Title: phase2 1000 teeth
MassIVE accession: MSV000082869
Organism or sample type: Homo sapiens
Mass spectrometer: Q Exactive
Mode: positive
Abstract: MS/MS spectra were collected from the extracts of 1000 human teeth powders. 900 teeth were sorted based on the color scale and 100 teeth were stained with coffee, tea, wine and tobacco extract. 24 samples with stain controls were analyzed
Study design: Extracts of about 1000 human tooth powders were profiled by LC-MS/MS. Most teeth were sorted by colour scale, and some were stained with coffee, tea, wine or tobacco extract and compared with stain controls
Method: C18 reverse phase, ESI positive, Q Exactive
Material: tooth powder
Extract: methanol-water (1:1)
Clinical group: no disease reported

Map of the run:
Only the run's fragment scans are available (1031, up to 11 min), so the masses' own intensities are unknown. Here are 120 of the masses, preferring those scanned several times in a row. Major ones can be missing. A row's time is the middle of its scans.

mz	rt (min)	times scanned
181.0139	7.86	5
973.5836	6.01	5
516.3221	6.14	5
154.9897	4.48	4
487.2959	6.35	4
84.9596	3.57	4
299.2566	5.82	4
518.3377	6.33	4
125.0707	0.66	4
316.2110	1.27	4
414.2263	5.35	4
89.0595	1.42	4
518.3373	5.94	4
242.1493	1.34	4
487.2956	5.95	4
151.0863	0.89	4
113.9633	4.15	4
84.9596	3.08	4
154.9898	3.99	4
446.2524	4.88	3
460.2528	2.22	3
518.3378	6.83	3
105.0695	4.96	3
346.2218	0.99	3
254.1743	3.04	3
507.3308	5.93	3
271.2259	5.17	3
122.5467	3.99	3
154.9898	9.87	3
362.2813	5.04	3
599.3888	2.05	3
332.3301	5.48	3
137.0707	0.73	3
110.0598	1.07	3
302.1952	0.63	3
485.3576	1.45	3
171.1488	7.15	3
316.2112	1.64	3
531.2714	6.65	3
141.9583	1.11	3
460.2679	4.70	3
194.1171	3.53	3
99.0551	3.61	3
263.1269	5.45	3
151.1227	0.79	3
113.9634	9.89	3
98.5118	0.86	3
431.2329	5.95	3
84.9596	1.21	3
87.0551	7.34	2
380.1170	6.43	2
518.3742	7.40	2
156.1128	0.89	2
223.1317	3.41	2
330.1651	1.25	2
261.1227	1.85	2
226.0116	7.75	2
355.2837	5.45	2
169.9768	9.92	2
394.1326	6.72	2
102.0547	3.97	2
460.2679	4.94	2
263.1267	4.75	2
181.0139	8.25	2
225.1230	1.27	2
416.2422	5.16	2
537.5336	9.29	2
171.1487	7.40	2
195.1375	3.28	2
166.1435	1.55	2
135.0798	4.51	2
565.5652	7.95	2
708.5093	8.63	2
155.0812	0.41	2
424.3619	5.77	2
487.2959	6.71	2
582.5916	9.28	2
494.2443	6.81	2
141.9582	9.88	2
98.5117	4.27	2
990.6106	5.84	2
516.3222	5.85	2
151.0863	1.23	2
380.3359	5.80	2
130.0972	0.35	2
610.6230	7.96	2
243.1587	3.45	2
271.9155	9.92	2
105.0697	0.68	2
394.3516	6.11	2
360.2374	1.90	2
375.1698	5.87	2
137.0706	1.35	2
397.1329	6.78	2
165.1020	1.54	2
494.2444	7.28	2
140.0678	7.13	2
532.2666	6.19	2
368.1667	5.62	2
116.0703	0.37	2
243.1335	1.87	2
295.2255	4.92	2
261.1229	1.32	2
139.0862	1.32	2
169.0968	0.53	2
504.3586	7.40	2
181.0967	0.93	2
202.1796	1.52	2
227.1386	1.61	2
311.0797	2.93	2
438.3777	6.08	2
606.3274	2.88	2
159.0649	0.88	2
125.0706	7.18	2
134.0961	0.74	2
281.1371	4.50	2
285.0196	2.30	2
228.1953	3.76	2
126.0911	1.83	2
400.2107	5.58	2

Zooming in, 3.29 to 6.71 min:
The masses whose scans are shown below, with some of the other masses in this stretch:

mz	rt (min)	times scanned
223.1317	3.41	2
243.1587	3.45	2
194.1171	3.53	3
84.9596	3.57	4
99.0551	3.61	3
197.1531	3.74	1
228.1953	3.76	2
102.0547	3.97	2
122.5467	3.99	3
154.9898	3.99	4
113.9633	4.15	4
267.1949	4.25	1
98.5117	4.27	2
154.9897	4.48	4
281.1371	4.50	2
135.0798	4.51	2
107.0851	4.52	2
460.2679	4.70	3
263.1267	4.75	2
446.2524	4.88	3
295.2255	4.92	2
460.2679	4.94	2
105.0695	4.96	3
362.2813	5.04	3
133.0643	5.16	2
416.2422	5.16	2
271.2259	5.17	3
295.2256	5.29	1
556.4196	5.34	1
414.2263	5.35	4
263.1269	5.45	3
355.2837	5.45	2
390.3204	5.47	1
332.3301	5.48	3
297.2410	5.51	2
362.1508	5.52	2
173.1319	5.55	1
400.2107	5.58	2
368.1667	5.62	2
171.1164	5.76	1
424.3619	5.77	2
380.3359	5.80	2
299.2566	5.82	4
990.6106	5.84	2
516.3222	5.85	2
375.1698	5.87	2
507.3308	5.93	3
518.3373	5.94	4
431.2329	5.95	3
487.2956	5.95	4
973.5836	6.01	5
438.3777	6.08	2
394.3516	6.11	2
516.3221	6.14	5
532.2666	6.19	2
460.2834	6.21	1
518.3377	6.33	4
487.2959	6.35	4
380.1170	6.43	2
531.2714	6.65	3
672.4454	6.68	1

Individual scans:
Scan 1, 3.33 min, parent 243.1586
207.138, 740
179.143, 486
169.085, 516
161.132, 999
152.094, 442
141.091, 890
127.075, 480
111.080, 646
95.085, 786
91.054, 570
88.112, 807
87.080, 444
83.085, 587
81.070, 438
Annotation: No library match. No formula scored well. Neutral losses: 2 H2O to 207.138, CH2O2 + H2O to 179.143. Fragments with one fitting formula: 141.091 C8H13O2+, 127.075 C7H11O2+, 111.080 C7H11O+, 95.085 C7H11+, 88.112 C5H14N+, 87.080 C5H11O+, 83.085 C6H11+, 81.070 C6H9+.

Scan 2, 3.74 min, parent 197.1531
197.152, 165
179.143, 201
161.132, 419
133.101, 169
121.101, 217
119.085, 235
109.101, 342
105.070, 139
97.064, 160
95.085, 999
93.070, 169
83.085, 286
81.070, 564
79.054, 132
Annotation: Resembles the [M+H-H2O]+ spectrum of 10-Hydroxydecanoic acid (O=C(O)CCCCCCCCCO, m/z 171.1380); the precursor differs by +C2H2. Ion formula C12H21O2+. Suggests C2H2 more (two carbons and a double bond). The link is tentative.
Fragment ions: 79.054 C6H7+; 81.070 C6H9+; 83.085 C6H11+; 93.070 C7H9+; 95.085 C7H11+; 97.064 C6H9O+; 105.070 C8H9+; 109.101 C8H13+ (C4H8O2 lost); 119.085 C9H11+; 121.101 C9H13+ (C3H8O2 lost); 133.101 C10H13+; 161.132 C12H17+ (2 H2O lost); 179.143 C12H19O+ (H2O lost); 197.152 C12H21O2+ precursor

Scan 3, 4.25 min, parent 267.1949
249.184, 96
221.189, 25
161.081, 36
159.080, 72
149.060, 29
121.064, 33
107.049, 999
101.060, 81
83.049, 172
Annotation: Ion formula C16H27O3+; adduct and structure open. Estimated probability 0.98.
Fragment ions: 83.049 C5H7O+; 101.060 C5H9O2+; 107.049 C7H7O+; 249.184 C16H25O2+ (H2O lost)

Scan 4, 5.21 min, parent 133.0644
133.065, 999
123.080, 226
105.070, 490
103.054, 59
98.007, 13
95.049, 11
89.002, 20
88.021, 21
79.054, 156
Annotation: Ion formula C9H9O+; adduct and structure open. Estimated probability 1.00. Likely class: Benzene and substituted derivatives.
Fragment ions: 79.054 C6H7+ (C3H2O lost); 103.054 C8H7+ (CH2O lost); 105.070 C8H9+ (CO lost); 133.065 C9H9O+ precursor

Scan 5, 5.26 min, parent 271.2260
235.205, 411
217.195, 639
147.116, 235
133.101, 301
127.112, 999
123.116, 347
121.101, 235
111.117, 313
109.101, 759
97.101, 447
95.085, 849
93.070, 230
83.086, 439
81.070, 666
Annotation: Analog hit: 12-Hydroxy lauric acid | O=C(O)CCCCCCCCCCCO | [M+H]+ | delta +54.0470 | +C4H6. That gives C16H30O3 ([M+H]+). The link is tentative.
Fragment ions: 81.070 C6H9+; 83.086 C6H11+; 93.070 C7H9+; 95.085 C7H11+; 97.101 C7H13+; 109.101 C8H13+; 111.117 C8H15+; 121.101 C9H13+; 123.116 C9H15+; 127.112 C8H15O+; 133.101 C10H13+; 147.116 C11H15+; 217.195 C16H25+ (3 H2O lost); 235.205 C16H27O+ (2 H2O lost)

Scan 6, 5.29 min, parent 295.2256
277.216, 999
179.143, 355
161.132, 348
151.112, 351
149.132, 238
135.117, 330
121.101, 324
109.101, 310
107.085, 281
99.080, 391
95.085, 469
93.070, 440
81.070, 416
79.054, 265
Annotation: Ion formula C18H31O3+; adduct and structure open. Estimated probability 1.00.
Fragment ions: 79.054 C6H7+; 81.070 C6H9+; 93.070 C7H9+; 95.085 C7H11+; 99.080 C6H11O+; 107.085 C8H11+; 109.101 C8H13+; 121.101 C9H13+; 135.117 C10H15+; 149.132 C11H17+; 151.112 C10H15O+; 161.132 C12H17+; 179.143 C12H19O+; 277.216 C18H29O2+ (H2O lost)

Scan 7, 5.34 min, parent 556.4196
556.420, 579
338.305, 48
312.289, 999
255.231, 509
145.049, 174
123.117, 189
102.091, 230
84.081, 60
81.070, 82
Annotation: Best ion formula, uncertain: C31H58NO7+. Estimated probability 0.81.
Fragment ions: 81.070 C6H9+; 84.081 C5H10N+; 102.091 C5H12NO+; 123.117 C9H15+; 145.049 C6H9O4+; 255.231 C16H31O2+; 312.289 C19H38NO2+; 338.305 C21H40NO2+; 556.420 C31H58NO7+ precursor

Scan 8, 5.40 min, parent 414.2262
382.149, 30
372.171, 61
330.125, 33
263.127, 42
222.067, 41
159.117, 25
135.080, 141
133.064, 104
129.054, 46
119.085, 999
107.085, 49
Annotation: Best ion formula, uncertain: C24H32NO5+. Estimated probability 0.88.
Fragment ions: 107.085 C8H11+; 119.085 C9H11+; 129.054 C6H9O3+; 133.064 C9H9O+; 135.080 C9H11O+; 263.127 C15H19O4+

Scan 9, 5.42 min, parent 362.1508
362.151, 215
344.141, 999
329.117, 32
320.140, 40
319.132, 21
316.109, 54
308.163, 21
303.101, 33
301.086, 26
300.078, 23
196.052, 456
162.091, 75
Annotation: Likely formula C20H24ClNO3 ([M+H]+, ion C20H25ClNO3+). Estimated probability 0.95.
Fragment ions: 162.091 C10H12NO+; 196.052 C10H11ClNO+; 316.109 C18H19ClNO2+ (C2H6O lost); 320.140 C18H23ClNO2+ (C2H2O lost); 344.141 C20H23ClNO2+ (H2O lost); 362.151 C20H25ClNO3+ precursor

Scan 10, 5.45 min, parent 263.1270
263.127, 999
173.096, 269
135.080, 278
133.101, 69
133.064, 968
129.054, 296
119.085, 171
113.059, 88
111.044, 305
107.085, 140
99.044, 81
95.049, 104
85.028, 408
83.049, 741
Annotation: Ion formula C15H19O4+; adduct and structure open. Estimated probability 0.99.
Fragment ions: 83.049 C5H7O+; 85.028 C4H5O2+; 95.049 C6H7O+; 99.044 C5H7O2+; 107.085 C8H11+; 111.044 C6H7O2+; 113.059 C6H9O2+; 119.085 C9H11+; 129.054 C6H9O3+; 133.064 C9H9O+; 133.101 C10H13+; 135.080 C9H11O+; 173.096 C12H13O+ (C3H6O3 lost); 263.127 C15H19O4+ precursor

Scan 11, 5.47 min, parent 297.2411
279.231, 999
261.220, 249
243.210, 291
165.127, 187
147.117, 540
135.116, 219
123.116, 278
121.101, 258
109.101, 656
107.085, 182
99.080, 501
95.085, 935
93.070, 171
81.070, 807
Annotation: Ion formula C18H33O3+; adduct and structure open. Estimated probability 1.00.
Fragment ions: 81.070 C6H9+; 93.070 C7H9+; 95.085 C7H11+; 99.080 C6H11O+; 107.085 C8H11+; 109.101 C8H13+; 121.101 C9H13+; 123.116 C9H15+; 135.116 C10H15+; 147.117 C11H15+; 165.127 C11H17O+; 243.210 C18H27+ (3 H2O lost); 261.220 C18H29O+ (2 H2O lost); 279.231 C18H31O2+ (H2O lost)

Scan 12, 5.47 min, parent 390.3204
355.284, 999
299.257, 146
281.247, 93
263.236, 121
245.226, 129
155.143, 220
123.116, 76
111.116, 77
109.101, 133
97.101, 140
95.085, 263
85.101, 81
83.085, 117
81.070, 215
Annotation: Probably MG 18:1;O, C21H40O5, as [M+NH4]+. Estimated probability 0.74.
Fragment ions: 81.070 C6H9+; 83.085 C6H11+; 85.101 C6H13+; 95.085 C7H11+; 97.101 C7H13+; 109.101 C8H13+; 111.116 C8H15+; 123.116 C9H15+; 155.143 C10H19O+; 245.226 C18H29+; 263.236 C18H31O+; 281.247 C18H33O2+; 299.257 C18H35O3+ (C3H9NO2 lost); 355.284 C21H39O4+ (H2O + NH3 lost)

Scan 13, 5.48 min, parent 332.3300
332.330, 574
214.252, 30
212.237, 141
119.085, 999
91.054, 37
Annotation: Ion formula C23H42N+; adduct and structure open. Estimated probability 1.00. Likely class: Benzene and substituted derivatives.
Fragment ions: 119.085 C9H11+; 212.237 C14H30N+; 332.330 C23H42N+ precursor

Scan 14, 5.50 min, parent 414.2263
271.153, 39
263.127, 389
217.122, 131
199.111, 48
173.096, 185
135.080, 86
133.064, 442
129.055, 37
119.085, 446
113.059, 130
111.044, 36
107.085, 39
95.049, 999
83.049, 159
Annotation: Likely formula C24H28O5 ([M+NH4]+, ion C24H32NO5+). Estimated probability 0.97.
Fragment ions: 83.049 C5H7O+; 95.049 C6H7O+; 113.059 C6H9O2+; 119.085 C9H11+; 133.064 C9H9O+; 135.080 C9H11O+; 173.096 C12H13O+; 199.111 C14H15O+; 217.122 C14H17O2+; 263.127 C15H19O4+

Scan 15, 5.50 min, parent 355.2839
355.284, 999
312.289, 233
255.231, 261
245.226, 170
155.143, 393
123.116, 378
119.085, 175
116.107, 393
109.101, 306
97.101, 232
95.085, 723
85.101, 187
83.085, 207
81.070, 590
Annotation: Comes out with scan 12, and the two masses fit one molecule, C21H40O5, as [M+NH4]+ there and [M+H-H2O]+ here. So this ion is probably C21H39O4+.
Fragment ions: 81.070 C6H9+; 83.085 C6H11+; 85.101 C6H13+; 95.085 C7H11+; 97.101 C7H13+; 109.101 C8H13+; 119.085 C9H11+; 123.116 C9H15+; 155.143 C10H19O+; 245.226 C18H29+; 255.231 C16H31O2+; 355.284 C21H39O4+ precursor

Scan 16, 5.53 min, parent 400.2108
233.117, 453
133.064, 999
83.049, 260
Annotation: Likely formula C23H26O5 ([M+NH4]+, ion C23H30NO5+). Estimated probability 0.95. Likely class: Benzene and substituted derivatives.
Fragment ions: 83.049 C5H7O+; 133.064 C9H9O+; 233.117 C14H17O3+

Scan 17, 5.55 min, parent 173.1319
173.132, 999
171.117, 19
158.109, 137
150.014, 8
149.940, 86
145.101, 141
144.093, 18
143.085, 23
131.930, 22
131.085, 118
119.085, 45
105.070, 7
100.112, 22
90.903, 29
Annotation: Ion formula C13H17+; adduct and structure open. Estimated probability 1.00.
Fragment ions: 105.070 C8H9+ (C5H8 lost); 119.085 C9H11+ (C4H6 lost); 131.085 C10H11+ (C3H6 lost); 143.085 C11H11+ (C2H6 lost); 144.093 C11H12+•; 145.101 C11H13+ (C2H4 lost); 158.109 C12H14+•; 173.132 C13H17+ precursor

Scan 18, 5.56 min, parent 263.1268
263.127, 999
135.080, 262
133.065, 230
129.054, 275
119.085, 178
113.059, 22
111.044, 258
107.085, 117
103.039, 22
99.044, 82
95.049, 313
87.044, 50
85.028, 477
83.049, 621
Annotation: Ion formula C15H19O4+; adduct and structure open. Estimated probability 0.99.
Fragment ions: 83.049 C5H7O+; 85.028 C4H5O2+; 87.044 C4H7O2+; 95.049 C6H7O+; 99.044 C5H7O2+; 107.085 C8H11+; 111.044 C6H7O2+; 119.085 C9H11+; 129.054 C6H9O3+; 133.065 C9H9O+; 135.080 C9H11O+; 263.127 C15H19O4+ precursor

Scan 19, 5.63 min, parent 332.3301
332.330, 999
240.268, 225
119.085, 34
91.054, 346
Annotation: [M]+ of C23H42N: Benzyl-dimethyl-tetradecylammonium, CCCCCCCCCCCCCC[N+](C)(C)Cc1ccccc1, or an isomer much like it. Estimated probability 0.99. Likely class: Benzene and substituted derivatives.
Fragment ions: 91.054 C7H7+; 119.085 C9H11+; 240.268 C16H34N+ (C7H8 lost); 332.330 C23H42N+ precursor

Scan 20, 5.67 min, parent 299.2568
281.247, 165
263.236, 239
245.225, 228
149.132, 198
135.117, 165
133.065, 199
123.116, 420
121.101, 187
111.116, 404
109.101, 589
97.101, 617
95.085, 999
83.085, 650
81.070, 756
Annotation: Ion formula C18H35O3+; adduct and structure open. Estimated probability 1.00.
Fragment ions: 81.070 C6H9+; 83.085 C6H11+; 95.085 C7H11+; 97.101 C7H13+; 109.101 C8H13+; 111.116 C8H15+; 121.101 C9H13+; 123.116 C9H15+; 135.117 C10H15+; 149.132 C11H17+; 245.225 C18H29+ (3 H2O lost); 263.236 C18H31O+ (2 H2O lost); 281.247 C18H33O2+ (H2O lost)

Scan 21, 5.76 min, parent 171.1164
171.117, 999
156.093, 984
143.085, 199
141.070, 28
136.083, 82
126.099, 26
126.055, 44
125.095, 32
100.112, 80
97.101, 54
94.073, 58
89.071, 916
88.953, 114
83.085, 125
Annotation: Ion formula C13H15+; adduct and structure open. Estimated probability 0.94.
Fragment ions: 83.085 C6H11+ (C7H4 lost); 143.085 C11H11+ (C2H4 lost); 156.093 C12H12+•; 171.117 C13H15+ precursor

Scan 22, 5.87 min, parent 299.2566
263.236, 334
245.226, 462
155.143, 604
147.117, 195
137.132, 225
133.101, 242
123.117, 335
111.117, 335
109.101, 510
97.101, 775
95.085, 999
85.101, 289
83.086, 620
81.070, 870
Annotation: Ion formula C18H35O3+; adduct and structure open. Estimated probability 1.00.
Fragment ions: 81.070 C6H9+; 83.086 C6H11+; 85.101 C6H13+; 95.085 C7H11+; 97.101 C7H13+; 109.101 C8H13+; 111.117 C8H15+; 123.117 C9H15+; 133.101 C10H13+; 137.132 C10H17+; 147.117 C11H15+; 155.143 C10H19O+; 245.226 C18H29+ (3 H2O lost); 263.236 C18H31O+ (2 H2O lost)

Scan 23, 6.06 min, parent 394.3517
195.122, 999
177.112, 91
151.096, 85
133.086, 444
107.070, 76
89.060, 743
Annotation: Likely formula C21H44O5 ([M+NH4]+, ion C21H48NO5+). Estimated probability 0.98. Likely class: Organooxygen compounds.
Possible structures for C21H44O5 [M+NH4]+ (probability): 2-[2-[2-(2-tridecoxyethoxy)ethoxy]ethoxy]ethanol, CCCCCCCCCCCCCOCCOCCOCCOCCO: 13%; 2-[2-[2-(2-tridecan-7-yloxyethoxy)ethoxy]ethoxy]ethanol, CCCCCCC(CCCCCC)OCCOCCOCCOCCO: 6%; CCCCCCCCCCCC(C)OCCOCCOCCOCCO (in silico): 4%; other: 77%
Fragment ions: 107.070 C4H11O3+; 151.096 C6H15O4+; 195.122 C8H19O5+

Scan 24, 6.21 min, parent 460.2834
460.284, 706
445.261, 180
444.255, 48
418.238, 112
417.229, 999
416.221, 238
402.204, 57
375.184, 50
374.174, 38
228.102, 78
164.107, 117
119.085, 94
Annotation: Formula C30H37NO3 ([M+H]+), rings plus double bonds: 13. No structure assigned.
Fragment ions: 119.085 C9H11+; 164.107 C10H14NO+; 228.102 C14H14NO2+; 402.204 C26H28NO3+ (C4H10 lost); 416.221 C27H30NO3+ (C3H8 lost); 417.229 C27H31NO3+•; 418.238 C27H32NO3+ (C3H6 lost); 445.261 C29H35NO3+•; 460.284 C30H38NO3+ precursor

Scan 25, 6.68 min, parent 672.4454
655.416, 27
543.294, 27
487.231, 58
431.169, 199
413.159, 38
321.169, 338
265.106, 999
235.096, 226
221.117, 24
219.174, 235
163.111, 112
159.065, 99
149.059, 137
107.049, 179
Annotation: Likely formula C39H58O8 ([M+NH4]+, ion C39H62NO8+). Estimated probability 0.90. Likely class: Benzene and substituted derivatives.
Fragment ions: 107.049 C7H7O+; 149.059 C9H9O2+; 159.065 C7H11O4+; 163.111 C11H15O+; 219.174 C15H23O+; 235.096 C13H15O4+; 265.106 C14H17O5+; 321.169 C18H25O5+; 431.169 C23H27O8+; 487.231 C27H35O8+

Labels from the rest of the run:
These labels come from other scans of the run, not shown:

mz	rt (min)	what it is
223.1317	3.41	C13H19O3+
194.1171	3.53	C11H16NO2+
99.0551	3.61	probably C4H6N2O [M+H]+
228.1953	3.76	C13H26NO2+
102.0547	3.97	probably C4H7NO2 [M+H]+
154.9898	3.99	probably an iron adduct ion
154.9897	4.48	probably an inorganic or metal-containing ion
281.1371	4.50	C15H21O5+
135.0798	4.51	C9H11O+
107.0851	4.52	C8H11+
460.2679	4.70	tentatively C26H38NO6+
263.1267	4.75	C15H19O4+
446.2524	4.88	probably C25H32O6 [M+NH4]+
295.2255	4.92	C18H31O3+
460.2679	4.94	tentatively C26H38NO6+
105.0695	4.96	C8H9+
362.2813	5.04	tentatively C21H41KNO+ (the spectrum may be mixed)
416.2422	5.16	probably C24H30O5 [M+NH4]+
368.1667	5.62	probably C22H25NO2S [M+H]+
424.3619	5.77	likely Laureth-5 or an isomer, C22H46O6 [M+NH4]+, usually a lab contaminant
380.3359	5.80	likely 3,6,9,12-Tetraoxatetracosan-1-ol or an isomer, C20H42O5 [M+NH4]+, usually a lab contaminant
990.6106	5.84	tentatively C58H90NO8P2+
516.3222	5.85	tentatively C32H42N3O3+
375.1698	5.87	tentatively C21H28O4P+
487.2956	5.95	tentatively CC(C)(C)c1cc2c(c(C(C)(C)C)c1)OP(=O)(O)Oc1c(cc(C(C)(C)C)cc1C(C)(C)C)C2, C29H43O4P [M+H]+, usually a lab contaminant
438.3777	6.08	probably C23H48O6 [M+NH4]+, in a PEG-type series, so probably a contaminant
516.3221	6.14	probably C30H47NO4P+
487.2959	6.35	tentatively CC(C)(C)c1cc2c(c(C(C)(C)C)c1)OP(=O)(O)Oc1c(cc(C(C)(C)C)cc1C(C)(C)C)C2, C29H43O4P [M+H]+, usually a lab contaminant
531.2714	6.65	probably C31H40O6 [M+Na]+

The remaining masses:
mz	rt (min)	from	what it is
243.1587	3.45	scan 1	unknown
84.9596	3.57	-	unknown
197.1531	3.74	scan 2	C12H21O2+
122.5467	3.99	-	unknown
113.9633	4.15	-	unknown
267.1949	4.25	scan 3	C16H27O3+
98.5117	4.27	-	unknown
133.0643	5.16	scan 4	C9H9O+
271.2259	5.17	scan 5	probably C16H30O3 [M+H]+
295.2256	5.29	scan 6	C18H31O3+
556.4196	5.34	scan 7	tentatively C31H58NO7+
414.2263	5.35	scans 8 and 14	probably C24H28O5 [M+NH4]+
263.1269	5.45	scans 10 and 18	C15H19O4+
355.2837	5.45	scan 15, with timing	probably [M+H-H2O]+ of the molecule that gives 390.3204 (likely MG 18:1;O)
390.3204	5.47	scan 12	likely MG 18:1;O, C21H40O5 [M+NH4]+
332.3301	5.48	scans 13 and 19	Benzyl-dimethyl-tetradecylammonium or an isomer, C23H42N [M]+, usually a lab contaminant
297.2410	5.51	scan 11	C18H33O3+
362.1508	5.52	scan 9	probably C20H24ClNO3 [M+H]+
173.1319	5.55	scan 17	C13H17+
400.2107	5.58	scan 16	probably C23H26O5 [M+NH4]+
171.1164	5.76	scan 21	C13H15+
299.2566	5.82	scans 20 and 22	C18H35O3+
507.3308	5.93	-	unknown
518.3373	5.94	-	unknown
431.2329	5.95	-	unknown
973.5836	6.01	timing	probably [2M+H]+ of the molecule that gives 487.2956 (C29H43O4P), usually a lab contaminant
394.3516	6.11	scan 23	probably C21H44O5 [M+NH4]+, in a PEG-type series, so probably a contaminant
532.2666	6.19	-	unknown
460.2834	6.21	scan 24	probably C30H37NO3 [M+H]+
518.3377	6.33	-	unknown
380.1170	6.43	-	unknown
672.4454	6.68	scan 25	probably C39H58O8 [M+NH4]+

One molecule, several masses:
- At 5.47 min, 2 masses probably come from one molecule, likely MG 18:1;O (C21H40O5): 390.3204 [M+NH4]+ and 355.2837 [M+H-H2O]+.
- At 5.95 min, 2 masses probably come from one molecule, tentatively CC(C)(C)c1cc2c(c(C(C)(C)C)c1)OP(=O)(O)Oc1c(cc(C(C)(C)C)cc1C(C)(C)C)C2 (C29H43O4P), usually a lab contaminant: 487.2956 [M+H]+ and 973.5836 [2M+H]+.